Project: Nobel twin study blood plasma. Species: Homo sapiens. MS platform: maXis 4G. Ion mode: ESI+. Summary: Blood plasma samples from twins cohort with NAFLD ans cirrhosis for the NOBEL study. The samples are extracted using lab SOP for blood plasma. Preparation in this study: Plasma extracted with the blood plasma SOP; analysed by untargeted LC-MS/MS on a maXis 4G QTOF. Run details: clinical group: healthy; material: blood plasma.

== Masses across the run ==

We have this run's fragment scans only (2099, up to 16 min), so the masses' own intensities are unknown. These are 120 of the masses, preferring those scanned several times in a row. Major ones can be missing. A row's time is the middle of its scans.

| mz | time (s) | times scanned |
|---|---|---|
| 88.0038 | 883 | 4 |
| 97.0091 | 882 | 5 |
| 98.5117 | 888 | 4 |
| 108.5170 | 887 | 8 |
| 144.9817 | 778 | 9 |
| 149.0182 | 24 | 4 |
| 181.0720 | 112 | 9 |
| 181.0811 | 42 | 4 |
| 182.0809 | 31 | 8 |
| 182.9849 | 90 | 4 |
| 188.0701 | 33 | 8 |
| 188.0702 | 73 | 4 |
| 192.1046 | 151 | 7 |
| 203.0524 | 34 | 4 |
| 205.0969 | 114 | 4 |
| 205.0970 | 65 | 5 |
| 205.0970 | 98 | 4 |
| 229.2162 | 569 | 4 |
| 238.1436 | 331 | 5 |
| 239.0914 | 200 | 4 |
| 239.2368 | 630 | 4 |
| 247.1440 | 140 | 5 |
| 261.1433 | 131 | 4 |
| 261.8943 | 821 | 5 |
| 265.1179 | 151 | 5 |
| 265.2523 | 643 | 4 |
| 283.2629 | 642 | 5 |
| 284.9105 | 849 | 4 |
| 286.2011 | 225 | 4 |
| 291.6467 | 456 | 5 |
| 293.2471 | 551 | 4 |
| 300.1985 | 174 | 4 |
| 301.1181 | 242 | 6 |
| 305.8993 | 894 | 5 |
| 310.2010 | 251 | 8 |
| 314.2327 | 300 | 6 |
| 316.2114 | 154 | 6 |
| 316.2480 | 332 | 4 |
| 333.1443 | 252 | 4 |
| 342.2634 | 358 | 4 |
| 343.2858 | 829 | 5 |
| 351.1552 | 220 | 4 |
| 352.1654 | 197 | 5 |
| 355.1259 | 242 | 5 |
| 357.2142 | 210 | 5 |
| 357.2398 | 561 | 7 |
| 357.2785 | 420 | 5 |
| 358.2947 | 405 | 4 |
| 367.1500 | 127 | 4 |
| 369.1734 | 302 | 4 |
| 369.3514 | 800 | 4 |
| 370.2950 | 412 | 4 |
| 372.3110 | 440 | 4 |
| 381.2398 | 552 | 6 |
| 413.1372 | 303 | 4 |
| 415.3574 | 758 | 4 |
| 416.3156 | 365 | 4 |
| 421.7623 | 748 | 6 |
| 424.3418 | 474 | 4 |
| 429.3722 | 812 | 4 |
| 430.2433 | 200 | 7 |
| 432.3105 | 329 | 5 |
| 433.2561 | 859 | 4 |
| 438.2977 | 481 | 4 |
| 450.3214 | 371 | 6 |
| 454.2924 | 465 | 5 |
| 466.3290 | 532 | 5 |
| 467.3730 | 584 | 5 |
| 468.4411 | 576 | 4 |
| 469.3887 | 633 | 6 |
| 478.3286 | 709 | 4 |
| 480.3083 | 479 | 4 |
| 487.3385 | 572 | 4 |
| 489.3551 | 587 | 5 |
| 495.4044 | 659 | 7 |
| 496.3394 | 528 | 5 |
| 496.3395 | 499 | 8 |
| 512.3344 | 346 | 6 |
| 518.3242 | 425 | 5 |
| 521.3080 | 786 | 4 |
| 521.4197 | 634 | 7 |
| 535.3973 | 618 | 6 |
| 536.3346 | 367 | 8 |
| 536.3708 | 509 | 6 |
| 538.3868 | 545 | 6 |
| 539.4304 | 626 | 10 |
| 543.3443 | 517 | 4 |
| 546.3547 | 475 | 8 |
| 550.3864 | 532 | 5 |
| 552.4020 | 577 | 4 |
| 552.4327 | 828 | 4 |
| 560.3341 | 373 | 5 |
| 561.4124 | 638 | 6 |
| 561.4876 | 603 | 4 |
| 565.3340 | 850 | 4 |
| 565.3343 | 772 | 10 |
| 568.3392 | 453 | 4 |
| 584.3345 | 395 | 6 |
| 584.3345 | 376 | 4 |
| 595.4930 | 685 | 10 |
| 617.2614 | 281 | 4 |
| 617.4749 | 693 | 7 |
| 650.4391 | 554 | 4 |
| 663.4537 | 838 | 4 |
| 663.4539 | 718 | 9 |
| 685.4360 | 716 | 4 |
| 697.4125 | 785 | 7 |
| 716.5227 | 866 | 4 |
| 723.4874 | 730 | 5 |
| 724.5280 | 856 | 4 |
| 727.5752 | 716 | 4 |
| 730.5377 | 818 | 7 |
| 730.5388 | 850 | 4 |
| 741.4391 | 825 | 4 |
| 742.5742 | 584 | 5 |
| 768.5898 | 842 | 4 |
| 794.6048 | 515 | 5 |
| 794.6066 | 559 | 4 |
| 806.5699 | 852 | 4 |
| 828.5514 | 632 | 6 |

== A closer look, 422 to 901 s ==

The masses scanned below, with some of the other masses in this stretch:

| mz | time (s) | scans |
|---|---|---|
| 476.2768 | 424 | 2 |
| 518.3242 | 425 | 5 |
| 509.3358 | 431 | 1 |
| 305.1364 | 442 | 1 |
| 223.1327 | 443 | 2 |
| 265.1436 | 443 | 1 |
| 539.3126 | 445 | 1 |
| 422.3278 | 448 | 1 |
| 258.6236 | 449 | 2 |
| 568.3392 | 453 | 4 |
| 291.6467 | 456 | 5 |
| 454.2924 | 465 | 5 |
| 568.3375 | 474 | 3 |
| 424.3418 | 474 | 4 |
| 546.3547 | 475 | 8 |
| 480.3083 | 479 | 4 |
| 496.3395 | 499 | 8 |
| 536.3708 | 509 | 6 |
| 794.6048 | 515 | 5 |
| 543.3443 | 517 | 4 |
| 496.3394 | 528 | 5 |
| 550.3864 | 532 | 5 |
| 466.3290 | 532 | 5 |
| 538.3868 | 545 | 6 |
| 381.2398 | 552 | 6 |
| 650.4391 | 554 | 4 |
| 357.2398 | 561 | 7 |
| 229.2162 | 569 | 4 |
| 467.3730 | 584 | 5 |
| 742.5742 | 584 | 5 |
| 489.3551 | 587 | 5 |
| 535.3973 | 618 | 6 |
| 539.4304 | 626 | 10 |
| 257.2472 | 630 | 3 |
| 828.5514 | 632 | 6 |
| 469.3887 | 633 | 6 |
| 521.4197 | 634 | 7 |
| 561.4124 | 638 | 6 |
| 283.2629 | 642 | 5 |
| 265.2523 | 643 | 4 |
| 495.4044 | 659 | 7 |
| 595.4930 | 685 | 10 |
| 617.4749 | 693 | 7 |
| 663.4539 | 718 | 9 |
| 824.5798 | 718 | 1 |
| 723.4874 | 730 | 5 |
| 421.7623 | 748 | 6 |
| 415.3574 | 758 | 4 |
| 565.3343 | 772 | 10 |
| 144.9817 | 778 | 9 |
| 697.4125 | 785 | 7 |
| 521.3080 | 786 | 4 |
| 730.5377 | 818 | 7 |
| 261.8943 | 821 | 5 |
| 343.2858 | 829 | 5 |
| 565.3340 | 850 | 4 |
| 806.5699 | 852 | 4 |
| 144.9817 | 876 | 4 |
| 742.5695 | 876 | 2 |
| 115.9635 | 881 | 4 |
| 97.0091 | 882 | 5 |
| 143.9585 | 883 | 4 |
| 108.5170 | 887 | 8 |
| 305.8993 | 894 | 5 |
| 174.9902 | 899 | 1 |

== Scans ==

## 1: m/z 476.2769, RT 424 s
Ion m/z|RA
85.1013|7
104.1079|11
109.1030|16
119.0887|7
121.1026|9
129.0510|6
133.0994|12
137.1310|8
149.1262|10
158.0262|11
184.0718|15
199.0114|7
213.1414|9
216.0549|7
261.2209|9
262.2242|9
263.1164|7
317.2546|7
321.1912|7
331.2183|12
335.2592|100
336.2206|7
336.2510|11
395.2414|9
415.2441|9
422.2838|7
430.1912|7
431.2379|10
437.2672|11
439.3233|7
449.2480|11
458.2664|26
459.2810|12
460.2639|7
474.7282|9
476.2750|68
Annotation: Tentative composition C23H43NO7P+.

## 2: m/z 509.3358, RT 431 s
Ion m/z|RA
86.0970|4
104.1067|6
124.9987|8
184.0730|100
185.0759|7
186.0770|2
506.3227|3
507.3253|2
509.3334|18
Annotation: The ion is C24H50N2O7P+. Estimated probability 0.95.
Chance of each structure for C24H49N2O7P [M+H]+: CCCCCCCCCCCCCCCC(=O)NC(COP(=O)([O-])OCC[N+](C)(C)C)C(=O)O, p=0.14; other, p=0.86
Peaks: 104.1067 = C5H14NO+; 509.3334 = C24H50N2O7P+ (precursor)

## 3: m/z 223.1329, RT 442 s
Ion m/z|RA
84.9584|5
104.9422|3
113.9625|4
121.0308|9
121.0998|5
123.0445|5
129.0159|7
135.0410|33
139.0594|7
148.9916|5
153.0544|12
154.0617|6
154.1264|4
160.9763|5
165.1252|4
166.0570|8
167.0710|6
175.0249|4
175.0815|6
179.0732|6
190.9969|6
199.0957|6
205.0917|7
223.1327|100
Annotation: The ion is C13H19O3+. A better scan would help confirm this.

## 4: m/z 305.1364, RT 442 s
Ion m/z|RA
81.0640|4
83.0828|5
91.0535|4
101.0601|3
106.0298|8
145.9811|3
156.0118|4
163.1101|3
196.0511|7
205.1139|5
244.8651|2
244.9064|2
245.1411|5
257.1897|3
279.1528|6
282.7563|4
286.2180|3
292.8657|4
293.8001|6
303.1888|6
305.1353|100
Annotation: Tentative composition C15H22NaO5+. This ion alone may not settle the call.

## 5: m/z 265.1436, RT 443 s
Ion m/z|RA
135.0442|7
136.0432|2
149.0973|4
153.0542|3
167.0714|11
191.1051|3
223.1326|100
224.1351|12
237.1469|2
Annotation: Ion C15H21O4+, likely [M+H]+ of C15H20O4; structure open. A better scan would help confirm this. Estimated probability 0.85.
Peaks: 135.0442 = C8H7O2+; 223.1326 = C13H19O3+

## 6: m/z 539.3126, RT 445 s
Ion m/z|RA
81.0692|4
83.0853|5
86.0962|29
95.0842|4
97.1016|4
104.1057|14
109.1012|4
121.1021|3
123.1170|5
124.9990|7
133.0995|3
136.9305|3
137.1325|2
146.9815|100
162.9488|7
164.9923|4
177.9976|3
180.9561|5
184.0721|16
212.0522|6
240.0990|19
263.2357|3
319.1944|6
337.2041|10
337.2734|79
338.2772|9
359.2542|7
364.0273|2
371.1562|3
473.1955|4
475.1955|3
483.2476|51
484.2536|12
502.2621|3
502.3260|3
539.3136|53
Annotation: Low-mass fragments fit 86.0962 C5H12N+, 83.0853 C6H11+.

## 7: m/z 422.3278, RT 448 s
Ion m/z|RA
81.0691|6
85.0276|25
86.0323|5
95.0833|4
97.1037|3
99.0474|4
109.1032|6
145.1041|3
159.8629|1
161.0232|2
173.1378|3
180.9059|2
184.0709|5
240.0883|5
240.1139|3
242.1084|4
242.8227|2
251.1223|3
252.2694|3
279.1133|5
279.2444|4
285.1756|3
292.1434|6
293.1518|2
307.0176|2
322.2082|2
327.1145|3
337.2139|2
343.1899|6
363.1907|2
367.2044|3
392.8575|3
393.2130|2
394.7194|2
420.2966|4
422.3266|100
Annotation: Tentative composition C25H44NO4+. A better scan would help confirm this.

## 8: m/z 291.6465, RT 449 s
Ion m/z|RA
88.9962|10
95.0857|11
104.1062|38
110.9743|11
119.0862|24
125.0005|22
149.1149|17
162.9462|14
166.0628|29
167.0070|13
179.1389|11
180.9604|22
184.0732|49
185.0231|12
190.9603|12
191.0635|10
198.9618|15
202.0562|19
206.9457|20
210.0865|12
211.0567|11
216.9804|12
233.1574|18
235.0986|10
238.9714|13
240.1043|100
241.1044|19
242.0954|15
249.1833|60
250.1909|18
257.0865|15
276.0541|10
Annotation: Not annotated.

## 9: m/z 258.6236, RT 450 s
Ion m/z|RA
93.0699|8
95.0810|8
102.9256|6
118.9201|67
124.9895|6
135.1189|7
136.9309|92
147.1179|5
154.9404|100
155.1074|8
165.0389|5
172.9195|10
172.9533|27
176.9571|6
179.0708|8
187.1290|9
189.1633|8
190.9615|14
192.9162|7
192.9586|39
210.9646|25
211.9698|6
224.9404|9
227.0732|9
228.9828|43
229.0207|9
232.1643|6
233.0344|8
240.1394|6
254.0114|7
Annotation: Reads as inorganic or metal-containing ion. Estimated probability 0.80.

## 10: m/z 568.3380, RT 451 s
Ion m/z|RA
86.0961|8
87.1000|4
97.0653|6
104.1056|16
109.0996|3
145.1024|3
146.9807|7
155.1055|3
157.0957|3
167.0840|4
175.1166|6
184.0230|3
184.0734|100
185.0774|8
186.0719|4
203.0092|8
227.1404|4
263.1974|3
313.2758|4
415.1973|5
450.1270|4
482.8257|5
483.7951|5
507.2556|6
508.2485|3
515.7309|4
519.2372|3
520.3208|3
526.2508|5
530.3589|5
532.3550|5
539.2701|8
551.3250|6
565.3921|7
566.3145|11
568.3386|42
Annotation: Likely the lipid LPC 22:6 (C30H50NO7P, [M+H]+). A better scan would help confirm this. Estimated probability 0.78.
Peaks: 86.0961 = C5H12N+; 97.0653 = C6H9O+; 203.0092 = C7H8O5P+; 568.3386 = C30H51NO7P+ (precursor)

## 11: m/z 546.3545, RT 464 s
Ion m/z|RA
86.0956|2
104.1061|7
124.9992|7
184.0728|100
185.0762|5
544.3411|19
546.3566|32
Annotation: Level 3: LPC 20:3 | C28H52NO7P | [M+H]+.
Peaks: 104.1061 = C5H14NO+; 124.9992 = C2H6O4P+; 546.3566 = C28H53NO7P+ (precursor)

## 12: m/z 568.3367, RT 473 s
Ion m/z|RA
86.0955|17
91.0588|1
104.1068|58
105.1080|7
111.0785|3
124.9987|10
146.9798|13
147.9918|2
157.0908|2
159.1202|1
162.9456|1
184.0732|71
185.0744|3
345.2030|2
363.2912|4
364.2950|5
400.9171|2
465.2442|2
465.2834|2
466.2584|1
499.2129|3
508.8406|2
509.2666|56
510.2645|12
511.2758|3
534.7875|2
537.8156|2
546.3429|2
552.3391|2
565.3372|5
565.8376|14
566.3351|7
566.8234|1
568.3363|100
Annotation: Appears at about the same time as scan 11, and together they fit one molecule, C28H52NO7P, as [M+H]+ there and [M+Na]+ here. That would make the ion C28H52NNaO7P+.
Peaks: 86.0955 = C5H12N+; 104.1068 = C5H14NO+; 111.0785 = C5H12NaO+; 568.3363 = C28H52NNaO7P+ (precursor)

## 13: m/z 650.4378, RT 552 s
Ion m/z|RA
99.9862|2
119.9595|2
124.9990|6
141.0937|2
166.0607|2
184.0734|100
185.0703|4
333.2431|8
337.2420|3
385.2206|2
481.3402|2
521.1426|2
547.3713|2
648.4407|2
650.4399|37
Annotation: The ion is C33H65NO9P+. Estimated probability 0.99. Likely class: Glycerophospholipids.
Peaks: 124.9990 = C2H6O4P+; 650.4399 = C33H65NO9P+ (precursor)

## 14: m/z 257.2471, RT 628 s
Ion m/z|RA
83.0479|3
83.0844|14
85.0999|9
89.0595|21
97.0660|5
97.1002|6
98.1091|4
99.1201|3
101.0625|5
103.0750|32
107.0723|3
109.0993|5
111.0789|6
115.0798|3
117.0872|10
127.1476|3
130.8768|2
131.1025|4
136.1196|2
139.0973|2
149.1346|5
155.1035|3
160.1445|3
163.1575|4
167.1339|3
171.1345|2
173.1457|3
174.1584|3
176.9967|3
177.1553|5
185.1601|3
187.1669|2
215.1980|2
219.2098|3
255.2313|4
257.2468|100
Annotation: The ion is C16H33O2+. Estimated probability 1.00.
Chance of each structure for C16H32O2 [M+H]+: Methyl pentadecanoate, CCCCCCCCCCCCCCC(=O)OC, p=0.25; Palmitic acid, CCCCCCCCCCCCCCCC(=O)O, p=0.06; Ethyl myristate, CCCCCCCCCCCCCC(=O)OCC, p=0.06; other, p=0.63
Peaks: 83.0844 = C6H11+; 97.1002 = C7H13+; 103.0750 = C5H11O2+; 127.1476 = C9H19+; 257.2468 = C16H33O2+ (precursor)

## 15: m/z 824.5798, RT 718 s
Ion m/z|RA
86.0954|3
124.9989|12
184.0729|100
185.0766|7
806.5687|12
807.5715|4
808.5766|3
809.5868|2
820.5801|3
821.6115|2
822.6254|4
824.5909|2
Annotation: Lipid PC 38:5;O (C46H82NO9P, [M+H]+); chains and positions are not fixed. Estimated probability 0.90.
Peaks: 124.9989 = C2H6O4P+; 806.5687 = C46H81NO8P+

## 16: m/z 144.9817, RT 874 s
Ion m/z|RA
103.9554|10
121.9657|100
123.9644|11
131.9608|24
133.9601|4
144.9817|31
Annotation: Reads as inorganic or metal-containing ion. Estimated probability 0.80.

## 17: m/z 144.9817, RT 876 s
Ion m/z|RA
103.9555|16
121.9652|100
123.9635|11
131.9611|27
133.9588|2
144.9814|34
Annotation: Reads as inorganic or metal-containing ion. Estimated probability 0.80.

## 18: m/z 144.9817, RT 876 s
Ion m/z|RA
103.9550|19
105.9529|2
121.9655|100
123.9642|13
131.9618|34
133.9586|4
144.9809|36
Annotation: Reads as inorganic or metal-containing ion. Estimated probability 0.80.

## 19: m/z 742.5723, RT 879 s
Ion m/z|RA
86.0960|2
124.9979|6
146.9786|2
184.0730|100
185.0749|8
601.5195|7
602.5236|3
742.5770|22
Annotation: Ion C42H81NO7P+, likely [M+H]+ of C42H80NO7P; structure open. Estimated probability 0.82. Likely class: Glycerophospholipids. A better scan would help confirm this.
Peaks: 601.5195 = C39H69O4+; 742.5770 = C42H81NO7P+ (precursor)

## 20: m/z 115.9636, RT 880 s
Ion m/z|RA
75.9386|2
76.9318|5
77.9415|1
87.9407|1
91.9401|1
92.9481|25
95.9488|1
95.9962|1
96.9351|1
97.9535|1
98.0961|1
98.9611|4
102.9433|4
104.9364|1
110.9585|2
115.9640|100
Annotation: Reads as inorganic or metal-containing ion. Estimated probability 0.80.

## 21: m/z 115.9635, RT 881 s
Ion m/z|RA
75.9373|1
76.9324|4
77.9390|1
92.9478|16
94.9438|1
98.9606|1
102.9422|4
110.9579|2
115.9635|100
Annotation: Reads as inorganic or metal-containing ion. Estimated probability 0.80.

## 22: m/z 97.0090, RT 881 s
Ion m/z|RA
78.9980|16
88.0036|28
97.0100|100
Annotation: Tentative composition C2H3F2O2+.

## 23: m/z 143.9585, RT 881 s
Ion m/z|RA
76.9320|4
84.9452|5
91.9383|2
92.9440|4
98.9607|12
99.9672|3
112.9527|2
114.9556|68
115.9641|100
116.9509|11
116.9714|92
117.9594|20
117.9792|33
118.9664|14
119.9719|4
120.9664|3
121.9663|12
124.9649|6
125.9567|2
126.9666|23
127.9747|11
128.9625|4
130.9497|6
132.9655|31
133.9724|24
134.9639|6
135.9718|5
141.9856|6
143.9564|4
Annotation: Reads as inorganic or metal-containing ion. Estimated probability 0.80.

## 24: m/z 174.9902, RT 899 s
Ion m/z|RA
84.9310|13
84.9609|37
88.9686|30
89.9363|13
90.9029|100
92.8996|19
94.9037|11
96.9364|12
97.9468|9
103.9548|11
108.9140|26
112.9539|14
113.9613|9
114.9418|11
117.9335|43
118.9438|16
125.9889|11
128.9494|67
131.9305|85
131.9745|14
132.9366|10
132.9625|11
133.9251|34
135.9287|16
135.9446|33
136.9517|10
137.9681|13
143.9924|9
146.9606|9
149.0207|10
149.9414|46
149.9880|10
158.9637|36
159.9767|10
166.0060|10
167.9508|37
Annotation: Reads as inorganic or metal-containing ion. Estimated probability 0.65.

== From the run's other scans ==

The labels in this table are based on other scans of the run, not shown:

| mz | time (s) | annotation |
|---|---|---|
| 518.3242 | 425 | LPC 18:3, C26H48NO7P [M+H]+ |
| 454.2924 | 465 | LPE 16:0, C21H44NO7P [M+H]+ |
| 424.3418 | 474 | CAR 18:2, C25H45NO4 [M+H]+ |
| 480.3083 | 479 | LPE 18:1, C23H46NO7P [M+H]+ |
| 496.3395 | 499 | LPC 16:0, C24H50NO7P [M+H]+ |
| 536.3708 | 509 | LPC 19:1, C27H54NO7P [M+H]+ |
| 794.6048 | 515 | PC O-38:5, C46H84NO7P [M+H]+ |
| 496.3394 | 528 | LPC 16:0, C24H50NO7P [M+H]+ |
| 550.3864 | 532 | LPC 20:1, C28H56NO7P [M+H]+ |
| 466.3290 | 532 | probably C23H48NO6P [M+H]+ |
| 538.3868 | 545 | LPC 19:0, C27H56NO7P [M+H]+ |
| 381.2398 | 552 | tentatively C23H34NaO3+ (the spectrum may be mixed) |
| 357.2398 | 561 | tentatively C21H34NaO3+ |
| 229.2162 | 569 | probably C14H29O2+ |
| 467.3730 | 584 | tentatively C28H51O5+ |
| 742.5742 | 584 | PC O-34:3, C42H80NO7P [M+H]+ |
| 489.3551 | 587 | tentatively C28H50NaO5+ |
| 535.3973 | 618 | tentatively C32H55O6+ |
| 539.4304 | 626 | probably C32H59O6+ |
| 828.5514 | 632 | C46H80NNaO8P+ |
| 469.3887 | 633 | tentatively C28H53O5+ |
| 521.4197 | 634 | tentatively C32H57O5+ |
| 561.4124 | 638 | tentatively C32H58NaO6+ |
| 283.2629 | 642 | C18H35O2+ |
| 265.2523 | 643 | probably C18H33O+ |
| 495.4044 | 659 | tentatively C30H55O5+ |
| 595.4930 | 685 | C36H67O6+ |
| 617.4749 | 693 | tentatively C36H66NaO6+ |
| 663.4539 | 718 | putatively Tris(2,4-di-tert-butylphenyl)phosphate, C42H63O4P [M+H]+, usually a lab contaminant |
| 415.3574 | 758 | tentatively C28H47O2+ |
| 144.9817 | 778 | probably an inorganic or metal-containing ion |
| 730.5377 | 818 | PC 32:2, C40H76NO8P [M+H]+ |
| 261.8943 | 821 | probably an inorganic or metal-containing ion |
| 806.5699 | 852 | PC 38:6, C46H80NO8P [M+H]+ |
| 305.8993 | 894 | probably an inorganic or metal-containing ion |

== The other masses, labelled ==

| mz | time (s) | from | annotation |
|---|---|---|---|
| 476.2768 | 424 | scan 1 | tentatively C23H43NO7P+ |
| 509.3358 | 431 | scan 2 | C24H50N2O7P+ |
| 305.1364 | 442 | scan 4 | tentatively C15H22NaO5+ |
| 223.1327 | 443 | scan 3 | probably C13H19O3+ |
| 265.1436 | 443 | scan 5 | probably C15H20O4 [M+H]+ |
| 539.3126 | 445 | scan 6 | unknown |
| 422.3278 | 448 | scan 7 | tentatively C25H44NO4+ |
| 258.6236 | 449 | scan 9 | probably an inorganic or metal-containing ion |
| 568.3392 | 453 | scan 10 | likely LPC 22:6, C30H50NO7P [M+H]+ |
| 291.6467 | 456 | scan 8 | unknown |
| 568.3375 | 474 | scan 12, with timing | probably [M+Na]+ of the molecule that gives 546.3547 (LPC 20:3) |
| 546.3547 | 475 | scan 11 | LPC 20:3, C28H52NO7P [M+H]+ |
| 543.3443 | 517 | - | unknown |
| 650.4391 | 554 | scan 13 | C33H65NO9P+ |
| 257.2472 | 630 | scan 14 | C16H33O2+ |
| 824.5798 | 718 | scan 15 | PC 38:5;O, C46H82NO9P [M+H]+ |
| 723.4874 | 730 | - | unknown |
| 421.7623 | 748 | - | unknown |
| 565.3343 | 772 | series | probably a PEG-type polymer or detergent, in a series with steps of C2H4O |
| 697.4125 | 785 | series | probably a PEG-type polymer or detergent, in a series with steps of C2H4O |
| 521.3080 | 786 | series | probably a PEG-type polymer or detergent, in a series with steps of C2H4O |
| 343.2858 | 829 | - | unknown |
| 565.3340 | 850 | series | probably a PEG-type polymer or detergent, in a series with steps of C2H4O |
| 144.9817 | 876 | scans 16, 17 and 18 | probably an inorganic or metal-containing ion |
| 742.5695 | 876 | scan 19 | probably C42H80NO7P [M+H]+ |
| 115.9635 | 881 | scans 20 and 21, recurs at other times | probably an inorganic or metal-containing ion (perhaps background, or a peak's tail) |
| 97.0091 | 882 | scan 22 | tentatively C2H3F2O2+ |
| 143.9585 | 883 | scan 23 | probably an inorganic or metal-containing ion |
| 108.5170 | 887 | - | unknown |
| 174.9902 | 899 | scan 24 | probably an inorganic or metal-containing ion |

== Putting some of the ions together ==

- At 475 s, 2 masses probably come from one molecule, LPC 20:3 (C28H52NO7P): 546.3547 [M+H]+ and 568.3375 [M+Na]+.